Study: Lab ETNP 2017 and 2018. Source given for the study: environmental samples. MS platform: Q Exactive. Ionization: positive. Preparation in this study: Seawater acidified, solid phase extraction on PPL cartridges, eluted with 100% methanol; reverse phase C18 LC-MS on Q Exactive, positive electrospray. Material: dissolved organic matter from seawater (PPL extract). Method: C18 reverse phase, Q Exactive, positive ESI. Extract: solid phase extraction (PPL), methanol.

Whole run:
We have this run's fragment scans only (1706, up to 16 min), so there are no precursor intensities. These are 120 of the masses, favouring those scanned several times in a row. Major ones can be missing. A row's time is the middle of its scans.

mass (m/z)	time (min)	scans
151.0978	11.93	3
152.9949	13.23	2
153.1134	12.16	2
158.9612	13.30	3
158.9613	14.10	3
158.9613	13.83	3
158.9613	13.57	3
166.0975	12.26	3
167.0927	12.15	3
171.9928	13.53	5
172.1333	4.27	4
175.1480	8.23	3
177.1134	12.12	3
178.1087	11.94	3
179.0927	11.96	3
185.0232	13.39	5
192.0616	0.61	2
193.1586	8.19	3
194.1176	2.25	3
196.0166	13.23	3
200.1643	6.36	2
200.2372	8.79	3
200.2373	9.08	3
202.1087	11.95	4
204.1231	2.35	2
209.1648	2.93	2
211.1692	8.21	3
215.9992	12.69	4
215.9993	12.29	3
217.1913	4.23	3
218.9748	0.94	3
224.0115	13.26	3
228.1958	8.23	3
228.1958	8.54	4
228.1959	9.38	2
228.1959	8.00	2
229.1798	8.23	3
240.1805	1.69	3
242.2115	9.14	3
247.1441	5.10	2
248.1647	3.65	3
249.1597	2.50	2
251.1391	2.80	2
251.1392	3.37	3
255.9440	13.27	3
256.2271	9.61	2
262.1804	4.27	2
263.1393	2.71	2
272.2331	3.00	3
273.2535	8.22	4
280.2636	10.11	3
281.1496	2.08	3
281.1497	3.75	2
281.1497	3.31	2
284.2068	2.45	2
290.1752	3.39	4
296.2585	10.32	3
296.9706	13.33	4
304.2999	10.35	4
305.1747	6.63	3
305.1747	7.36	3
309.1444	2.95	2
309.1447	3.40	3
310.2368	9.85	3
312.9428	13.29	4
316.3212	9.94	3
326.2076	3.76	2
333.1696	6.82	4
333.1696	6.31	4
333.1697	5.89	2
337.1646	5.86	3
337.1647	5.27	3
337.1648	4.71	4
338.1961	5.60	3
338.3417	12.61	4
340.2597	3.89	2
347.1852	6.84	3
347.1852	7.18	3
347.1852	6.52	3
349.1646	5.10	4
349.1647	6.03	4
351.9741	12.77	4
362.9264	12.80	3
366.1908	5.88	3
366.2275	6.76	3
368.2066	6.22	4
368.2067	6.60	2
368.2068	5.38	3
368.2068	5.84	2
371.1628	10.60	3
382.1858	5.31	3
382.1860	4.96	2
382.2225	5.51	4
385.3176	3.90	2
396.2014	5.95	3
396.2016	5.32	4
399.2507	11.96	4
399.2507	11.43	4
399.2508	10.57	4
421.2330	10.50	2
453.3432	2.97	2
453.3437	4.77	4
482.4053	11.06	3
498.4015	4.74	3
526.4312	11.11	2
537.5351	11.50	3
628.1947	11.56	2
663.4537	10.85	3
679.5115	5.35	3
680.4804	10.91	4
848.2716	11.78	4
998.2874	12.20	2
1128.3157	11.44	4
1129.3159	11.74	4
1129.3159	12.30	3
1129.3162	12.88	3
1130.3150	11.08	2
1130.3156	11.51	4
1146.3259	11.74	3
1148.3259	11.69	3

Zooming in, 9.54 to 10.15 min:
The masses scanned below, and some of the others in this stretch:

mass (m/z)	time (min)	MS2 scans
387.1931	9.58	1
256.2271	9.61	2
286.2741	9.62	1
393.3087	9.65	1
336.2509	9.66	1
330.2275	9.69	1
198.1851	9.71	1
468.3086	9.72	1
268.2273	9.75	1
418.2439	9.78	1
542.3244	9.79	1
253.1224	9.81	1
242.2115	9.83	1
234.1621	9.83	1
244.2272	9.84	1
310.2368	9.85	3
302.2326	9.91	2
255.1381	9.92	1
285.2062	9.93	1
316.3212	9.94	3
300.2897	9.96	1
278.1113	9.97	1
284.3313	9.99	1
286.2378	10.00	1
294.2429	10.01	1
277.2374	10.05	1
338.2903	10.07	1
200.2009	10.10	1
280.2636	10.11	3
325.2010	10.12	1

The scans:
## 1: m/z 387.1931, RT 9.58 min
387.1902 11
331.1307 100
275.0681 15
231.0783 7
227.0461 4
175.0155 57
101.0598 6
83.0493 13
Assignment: Best ion formula, uncertain: C21H27N2O5+.

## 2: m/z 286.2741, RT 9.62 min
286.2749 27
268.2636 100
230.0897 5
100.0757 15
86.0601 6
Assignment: Likely formula C17H35NO2 ([M+H]+, ion C17H36NO2+). (p = 0.88).
Fragment ions: 286.2749 precursor; 268.2636 C17H34NO+ (loss of H2O); 100.0757 C5H10NO+; 86.0601 C4H8NO+

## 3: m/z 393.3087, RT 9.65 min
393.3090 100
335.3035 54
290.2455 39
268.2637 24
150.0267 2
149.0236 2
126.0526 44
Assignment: [M+Na]+ of C21H42N2O3; probably Myristamidopropyl betaine, CCCCCCCCCCCCCC(=O)NCCC[N+](C)(C)CC(=O)[O-] or a near isomer. (p = 0.74).
Fragment ions: 393.3090 precursor; 335.3035 C19H40N2NaO+ (loss of C2H2O2); 290.2455 C17H33NNaO+; 268.2637 C17H34NO+; 126.0526 C4H9NNaO2+

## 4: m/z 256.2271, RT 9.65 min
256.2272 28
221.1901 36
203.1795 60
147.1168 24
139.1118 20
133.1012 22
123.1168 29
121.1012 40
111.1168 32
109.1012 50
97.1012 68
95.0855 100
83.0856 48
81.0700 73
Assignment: Ion formula C15H30NO2+; adduct and structure open. (p = 0.99).
Fragment ions: 256.2272 precursor; 221.1901 C15H25O+ (loss of H2O + NH3); 203.1795 C15H23+ (loss of 2 H2O + NH3); 139.1118 C9H15O+; 133.1012 C10H13+; 123.1168 C9H15+; 121.1012 C9H13+; 111.1168 C8H15+; 109.1012 C8H13+; 97.1012 C7H13+; 95.0855 C7H11+; 83.0856 C6H11+; 81.0700 C6H9+

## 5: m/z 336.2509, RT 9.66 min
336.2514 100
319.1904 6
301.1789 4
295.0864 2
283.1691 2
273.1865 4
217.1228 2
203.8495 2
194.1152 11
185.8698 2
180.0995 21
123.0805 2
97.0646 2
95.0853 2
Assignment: Best ion formula, uncertain: C18H35NNaO3+. A better scan would help confirm this. (p = 0.81).
Fragment ions: 336.2514 precursor; 194.1152 C9H17NNaO2+; 180.0995 C8H15NNaO2+; 123.0805 C8H11O+; 97.0646 C6H9O+; 95.0853 C7H11+

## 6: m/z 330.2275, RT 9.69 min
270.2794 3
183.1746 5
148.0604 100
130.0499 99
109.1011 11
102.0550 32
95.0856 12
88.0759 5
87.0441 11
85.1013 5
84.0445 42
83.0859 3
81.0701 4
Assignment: [M+H]+, C17H31NO5, C(CC)CCCCCCCCC(=O)NC(CCC(=O)O)C(=O)O, glutamate dodecanoic acid [level 2] Chain, branch and double-bond positions are not determined.
Fragment ions: 183.1746 C12H23O+; 148.0604 C5H10NO4+; 130.0499 C5H8NO3+; 109.1011 C8H13+; 102.0550 C4H8NO2+; 95.0856 C7H11+; 85.1013 C6H13+; 84.0445 C4H6NO+; 83.0859 C6H11+; 81.0701 C6H9+

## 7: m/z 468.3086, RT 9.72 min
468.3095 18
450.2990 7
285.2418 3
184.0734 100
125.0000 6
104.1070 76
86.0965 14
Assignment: LPC 14:0, C22H46NO7P, [M+H]+; lysophosphatidylcholine by its class-specific fragments.
Fragment ions: 468.3095 precursor; 450.2990 C22H45NO6P+ (loss of H2O); 184.0734 C5H15NO4P+; 125.0000 C2H6O4P+; 104.1070 C5H14NO+; 86.0965 C5H12N+

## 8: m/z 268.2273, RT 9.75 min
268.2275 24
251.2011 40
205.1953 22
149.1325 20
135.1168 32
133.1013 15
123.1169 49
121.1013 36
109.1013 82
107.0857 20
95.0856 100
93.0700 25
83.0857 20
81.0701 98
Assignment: Ion formula C16H30NO2+; adduct and structure open. (p = 0.97).
Fragment ions: 268.2275 precursor; 251.2011 C16H27O2+ (loss of NH3); 205.1953 C15H25+ (loss of CH5NO2); 149.1325 C11H17+; 135.1168 C10H15+; 133.1013 C10H13+; 123.1169 C9H15+; 121.1013 C9H13+; 109.1013 C8H13+; 107.0857 C8H11+; 95.0856 C7H11+; 93.0700 C7H9+; 83.0857 C6H11+; 81.0701 C6H9+

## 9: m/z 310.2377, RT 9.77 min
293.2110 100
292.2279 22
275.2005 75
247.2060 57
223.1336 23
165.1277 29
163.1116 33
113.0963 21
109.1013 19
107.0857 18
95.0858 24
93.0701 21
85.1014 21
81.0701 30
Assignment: Ion formula C18H32NO3+; adduct and structure open. (p = 0.99).
Fragment ions: 293.2110 C18H29O3+ (loss of NH3); 292.2279 C18H30NO2+ (loss of H2O); 275.2005 C18H27O2+ (loss of H2O + NH3); 247.2060 C17H27O+ (loss of CH5NO2); 223.1336 C13H19O3+ (loss of C5H13N); 165.1277 C11H17O+; 163.1116 C11H15O+; 113.0963 C7H13O+; 109.1013 C8H13+; 107.0857 C8H11+; 95.0858 C7H11+; 93.0701 C7H9+; 85.1014 C6H13+; 81.0701 C6H9+

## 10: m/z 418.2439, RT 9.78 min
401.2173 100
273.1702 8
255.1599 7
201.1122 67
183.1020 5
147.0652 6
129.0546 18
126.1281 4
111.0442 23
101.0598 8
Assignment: Ion formula C20H36NO8+; adduct and structure open. (p = 1.00).
Fragment ions: 401.2173 C20H33O8+ (loss of NH3); 273.1702 C14H25O5+; 255.1599 C14H23O4+; 201.1122 C10H17O4+; 183.1020 C10H15O3+; 147.0652 C6H11O4+; 129.0546 C6H9O3+; 111.0442 C6H7O2+; 101.0598 C5H9O2+

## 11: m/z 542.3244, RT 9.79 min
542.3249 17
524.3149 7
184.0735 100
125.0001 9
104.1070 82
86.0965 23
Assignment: lysophosphatidylcholine; LPC 20:5; C28H48NO7P; [M+H]+. Double-bond position and branching are not determined.
Fragment ions: 542.3249 precursor; 524.3149 C28H47NO6P+ (loss of H2O); 184.0735 C5H15NO4P+; 125.0001 C2H6O4P+; 104.1070 C5H14NO+; 86.0965 C5H12N+

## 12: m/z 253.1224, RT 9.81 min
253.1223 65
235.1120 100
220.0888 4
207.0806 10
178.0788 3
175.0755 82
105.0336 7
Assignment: Likely formula C17H16O2 ([M+H]+, ion C17H17O2+). (p = 0.99).
Fragment ions: 253.1223 precursor; 235.1120 C17H15O+ (loss of H2O); 207.0806 C15H11O+ (loss of C2H6O); 175.0755 C11H11O2+ (loss of C6H6); 105.0336 C7H5O+

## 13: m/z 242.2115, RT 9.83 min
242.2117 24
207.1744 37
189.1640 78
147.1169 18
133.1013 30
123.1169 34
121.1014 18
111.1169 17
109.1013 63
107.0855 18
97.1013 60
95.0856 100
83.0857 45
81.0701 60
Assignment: Ion formula C14H28NO2+; adduct and structure open. (p = 1.00).
Fragment ions: 242.2117 precursor; 207.1744 C14H23O+ (loss of H2O + NH3); 189.1640 C14H21+ (loss of 2 H2O + NH3); 147.1169 C11H15+; 133.1013 C10H13+; 123.1169 C9H15+; 121.1014 C9H13+; 111.1169 C8H15+; 109.1013 C8H13+; 107.0855 C8H11+; 97.1013 C7H13+; 95.0856 C7H11+; 83.0857 C6H11+; 81.0701 C6H9+

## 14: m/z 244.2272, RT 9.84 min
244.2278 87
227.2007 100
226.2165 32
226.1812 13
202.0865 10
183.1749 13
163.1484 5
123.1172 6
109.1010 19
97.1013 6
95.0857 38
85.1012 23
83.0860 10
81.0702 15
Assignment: Tentatively N-lauroylethanolamine, CCCCCCCCCCCC(=O)NCCO or a related isomer (C14H29NO2, [M+H]+). (p = 0.51).
Fragment ions: 244.2278 precursor; 227.2007 C14H27O2+ (loss of NH3); 226.2165 C14H28NO+ (loss of H2O); 183.1749 C12H23O+ (loss of C2H7NO); 163.1484 C12H19+; 123.1172 C9H15+; 109.1010 C8H13+; 97.1013 C7H13+; 95.0857 C7H11+; 85.1012 C6H13+; 83.0860 C6H11+; 81.0702 C6H9+

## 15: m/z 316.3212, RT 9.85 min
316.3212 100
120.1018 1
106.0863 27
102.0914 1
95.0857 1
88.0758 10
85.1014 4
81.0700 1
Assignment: Ion formula C19H42NO2+; adduct and structure open. (p = 1.00).
Fragment ions: 316.3212 precursor; 85.1014 C6H13+; 81.0700 C6H9+

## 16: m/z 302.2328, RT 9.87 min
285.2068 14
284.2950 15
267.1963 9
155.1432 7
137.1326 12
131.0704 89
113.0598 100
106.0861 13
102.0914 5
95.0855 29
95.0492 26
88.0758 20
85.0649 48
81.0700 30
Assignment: Ion formula C16H32NO4+; adduct and structure open. (p = 1.00).
Fragment ions: 285.2068 C16H29O4+ (loss of NH3); 267.1963 C16H27O3+ (loss of H2O + NH3); 155.1432 C10H19O+; 137.1326 C10H17+; 131.0704 C6H11O3+; 113.0598 C6H9O2+; 95.0855 C7H11+; 95.0492 C6H7O+; 85.0649 C5H9O+; 81.0700 C6H9+

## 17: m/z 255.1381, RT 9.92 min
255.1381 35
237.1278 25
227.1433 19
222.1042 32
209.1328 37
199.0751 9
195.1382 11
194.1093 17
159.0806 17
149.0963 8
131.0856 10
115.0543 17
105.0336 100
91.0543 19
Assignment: Ion formula C17H19O2+; adduct and structure open. (p = 1.00).
Fragment ions: 255.1381 precursor; 237.1278 C17H17O+ (loss of H2O); 227.1433 C16H19O+ (loss of CO); 222.1042 C16H14O+•; 209.1328 C16H17+ (loss of CH2O2); 199.0751 C13H11O2+ (loss of C4H8); 194.1093 C15H14+•; 159.0806 C11H11O+ (loss of C6H8O); 149.0963 C10H13O+; 131.0856 C10H11+; 115.0543 C9H7+; 105.0336 C7H5O+; 91.0543 C7H7+

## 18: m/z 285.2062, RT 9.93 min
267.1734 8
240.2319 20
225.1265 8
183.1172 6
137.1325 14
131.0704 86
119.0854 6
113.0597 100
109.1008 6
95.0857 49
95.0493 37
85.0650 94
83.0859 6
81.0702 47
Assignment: Ion formula C16H29O4+; adduct and structure open. (p = 0.99).
Fragment ions: 183.1172 C14H15+; 137.1325 C10H17+; 131.0704 C6H11O3+; 119.0854 C9H11+; 113.0597 C6H9O2+; 109.1008 C8H13+; 95.0857 C7H11+; 95.0493 C6H7O+; 85.0650 C5H9O+; 83.0859 C6H11+; 81.0702 C6H9+

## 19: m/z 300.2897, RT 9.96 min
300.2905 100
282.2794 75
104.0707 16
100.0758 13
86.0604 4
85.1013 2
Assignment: A weak lead: SPB 18:1;O2, C18H37NO2, [M+H]+. (p = 0.57).
Fragment ions: 300.2905 precursor; 282.2794 C18H36NO+ (loss of H2O); 104.0707 C4H10NO2+; 100.0758 C5H10NO+; 86.0604 C4H8NO+

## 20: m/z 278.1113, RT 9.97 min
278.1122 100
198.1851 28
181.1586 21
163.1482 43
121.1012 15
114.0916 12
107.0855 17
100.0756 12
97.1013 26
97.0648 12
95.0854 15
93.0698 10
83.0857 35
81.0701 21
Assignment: Likely formula C12H24BrNO ([M+H]+, ion C12H25BrNO+). (p = 0.70).
Possible structures for C12H24BrNO [M+H]+ (probability): 12-bromododecanamide, NC(=O)CCCCCCCCCCCBr, p=0.37; not listed, p=0.63
Fragment ions: 278.1122 precursor; 198.1851 C12H24NO+ (loss of HBr); 121.1012 C9H13+; 114.0916 C6H12NO+; 107.0855 C8H11+; 100.0756 C5H10NO+; 97.1013 C7H13+; 97.0648 C6H9O+; 95.0854 C7H11+; 93.0698 C7H9+; 83.0857 C6H11+; 81.0701 C6H9+

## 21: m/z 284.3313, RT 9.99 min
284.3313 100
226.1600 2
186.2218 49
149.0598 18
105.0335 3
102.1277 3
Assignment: Ion formula C19H42N+; adduct and structure open. (p = 1.00).
Fragment ions: 284.3313 precursor; 186.2218 C12H28N+ (loss of C7H14); 102.1277 C6H16N+

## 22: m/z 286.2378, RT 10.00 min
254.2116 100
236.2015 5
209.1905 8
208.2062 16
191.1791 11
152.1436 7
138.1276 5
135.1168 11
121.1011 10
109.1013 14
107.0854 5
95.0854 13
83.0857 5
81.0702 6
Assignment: Likely formula C16H31NO3 ([M+H]+, ion C16H32NO3+). (p = 0.99).
Fragment ions: 254.2116 C15H28NO2+ (loss of CH4O); 236.2015 C15H26NO+; 209.1905 C14H25O+ (loss of C2H7NO2); 208.2062 C14H26N+ (loss of C2H6O3); 191.1791 C14H23+; 152.1436 C10H18N+; 138.1276 C9H16N+; 135.1168 C10H15+; 121.1011 C9H13+; 109.1013 C8H13+; 107.0854 C8H11+; 95.0854 C7H11+; 83.0857 C6H11+; 81.0702 C6H9+

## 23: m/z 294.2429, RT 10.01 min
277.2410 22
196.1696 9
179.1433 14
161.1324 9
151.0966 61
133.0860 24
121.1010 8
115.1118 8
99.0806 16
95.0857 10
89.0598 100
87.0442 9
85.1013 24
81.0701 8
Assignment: Ion formula C18H32NO2+; adduct and structure open. (p = 0.91).
Fragment ions: 277.2410 C18H31NO+•; 196.1696 C12H22NO+ (loss of C6H10O); 179.1433 C12H19O+; 161.1324 C12H17+; 121.1010 C9H13+; 115.1118 C7H15O+; 99.0806 C6H11O+; 95.0857 C7H11+; 87.0442 C4H7O2+; 85.1013 C6H13+; 81.0701 C6H9+

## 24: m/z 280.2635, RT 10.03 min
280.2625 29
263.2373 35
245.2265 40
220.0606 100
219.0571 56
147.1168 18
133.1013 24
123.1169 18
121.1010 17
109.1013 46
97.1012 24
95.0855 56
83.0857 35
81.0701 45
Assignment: Ion formula C18H34NO+; adduct and structure open. (p = 0.90).
Fragment ions: 280.2625 precursor; 263.2373 C18H31O+ (loss of NH3); 245.2265 C18H29+ (loss of H2O + NH3); 147.1168 C11H15+; 133.1013 C10H13+; 123.1169 C9H15+; 121.1010 C9H13+; 109.1013 C8H13+; 97.1012 C7H13+; 95.0855 C7H11+; 83.0857 C6H11+; 81.0701 C6H9+

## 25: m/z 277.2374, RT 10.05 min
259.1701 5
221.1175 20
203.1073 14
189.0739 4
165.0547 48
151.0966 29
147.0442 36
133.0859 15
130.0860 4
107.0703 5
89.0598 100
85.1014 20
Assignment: Tentatively 2-[2-(2-nonoxyethoxy)ethoxy]ethanol, CCCCCCCCCOCCOCCOCCO (C15H32O4, [M+H]+). (p = 0.62). Class: Organooxygen compounds.
Possible structures for C15H32O4 [M+H]+ (probability): 2-[2-(2-nonoxyethoxy)ethoxy]ethanol, CCCCCCCCCOCCOCCOCCO, p=0.62; not listed, p=0.38
Fragment ions: 151.0966 C6H15O4+; 107.0703 C4H11O3+; 85.1014 C6H13+

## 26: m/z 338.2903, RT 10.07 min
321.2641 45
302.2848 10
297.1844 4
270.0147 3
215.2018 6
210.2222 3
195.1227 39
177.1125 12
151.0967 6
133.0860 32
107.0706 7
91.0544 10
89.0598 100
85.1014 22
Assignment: Likely formula C17H36O5 ([M+NH4]+, ion C17H40NO5+). (p = 0.98).
Possible structures for C17H36O5 [M+NH4]+ (probability): 2-[2-[2-(2-nonoxyethoxy)ethoxy]ethoxy]ethanol, CCCCCCCCCOCCOCCOCCOCCO, p=0.41; 2-[2-[2-[2-(7-methyloctoxy)ethoxy]ethoxy]ethoxy]ethanol, CC(C)CCCCCCOCCOCCOCCOCCO, p=0.03; not listed, p=0.56
Fragment ions: 321.2641 C17H37O5+ (loss of NH3); 195.1227 C8H19O5+; 151.0967 C6H15O4+; 107.0706 C4H11O3+; 91.0544 C7H7+; 85.1014 C6H13+

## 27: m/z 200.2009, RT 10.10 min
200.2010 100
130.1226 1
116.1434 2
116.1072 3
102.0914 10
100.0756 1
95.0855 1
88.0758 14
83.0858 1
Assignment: [M+H]+ of C12H25NO; probably Dodecanamide, CCCCCCCCCCCC(N)=O or a near isomer. (p = 0.82). Class: Fatty Acyls.
Fragment ions: 200.2010 precursor; 130.1226 C7H16NO+ (loss of C5H10); 116.1434 C7H18N+ (loss of C5H8O); 116.1072 C6H14NO+ (loss of C6H12); 102.0914 C5H12NO+ (loss of C7H14); 100.0756 C5H10NO+; 95.0855 C7H11+; 88.0758 C4H10NO+; 83.0858 C6H11+

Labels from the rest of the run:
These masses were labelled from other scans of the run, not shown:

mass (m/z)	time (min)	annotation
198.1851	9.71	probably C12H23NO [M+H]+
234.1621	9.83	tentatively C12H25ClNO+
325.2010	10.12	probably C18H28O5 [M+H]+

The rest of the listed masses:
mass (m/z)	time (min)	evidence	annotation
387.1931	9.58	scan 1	tentatively C21H27N2O5+
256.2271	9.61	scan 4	C15H30NO2+
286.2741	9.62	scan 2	probably C17H35NO2 [M+H]+
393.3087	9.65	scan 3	likely Myristamidopropyl betaine or an isomer, C21H42N2O3 [M+Na]+, usually a lab contaminant
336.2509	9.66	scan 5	tentatively C18H35NNaO3+
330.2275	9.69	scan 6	putatively glutamate dodecanoic acid or an isomer, C17H31NO5 [M+H]+
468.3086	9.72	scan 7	LPC 14:0, C22H46NO7P [M+H]+
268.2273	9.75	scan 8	C16H30NO2+
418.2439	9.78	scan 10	C20H36NO8+
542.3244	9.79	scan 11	LPC 20:5, C28H48NO7P [M+H]+
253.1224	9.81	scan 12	probably C17H16O2 [M+H]+
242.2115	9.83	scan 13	C14H28NO2+
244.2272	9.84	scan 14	tentatively N-lauroylethanolamine or an isomer, C14H29NO2 [M+H]+
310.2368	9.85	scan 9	C18H32NO3+
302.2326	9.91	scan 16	C16H32NO4+
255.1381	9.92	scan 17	C17H19O2+
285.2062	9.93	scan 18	C16H29O4+
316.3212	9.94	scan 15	C19H42NO2+
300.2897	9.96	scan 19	tentatively SPB 18:1;O2, C18H37NO2 [M+H]+
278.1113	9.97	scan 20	probably C12H24BrNO [M+H]+
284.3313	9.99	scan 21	C19H42N+
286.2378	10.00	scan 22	probably C16H31NO3 [M+H]+
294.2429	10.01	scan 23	C18H32NO2+
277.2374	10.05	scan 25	tentatively 2-[2-(2-nonoxyethoxy)ethoxy]ethanol, C15H32O4 [M+H]+, usually a lab contaminant
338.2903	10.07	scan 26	probably C17H36O5 [M+NH4]+
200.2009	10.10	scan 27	likely Dodecanamide or an isomer, C12H25NO [M+H]+, usually a lab contaminant
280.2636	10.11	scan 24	C18H34NO+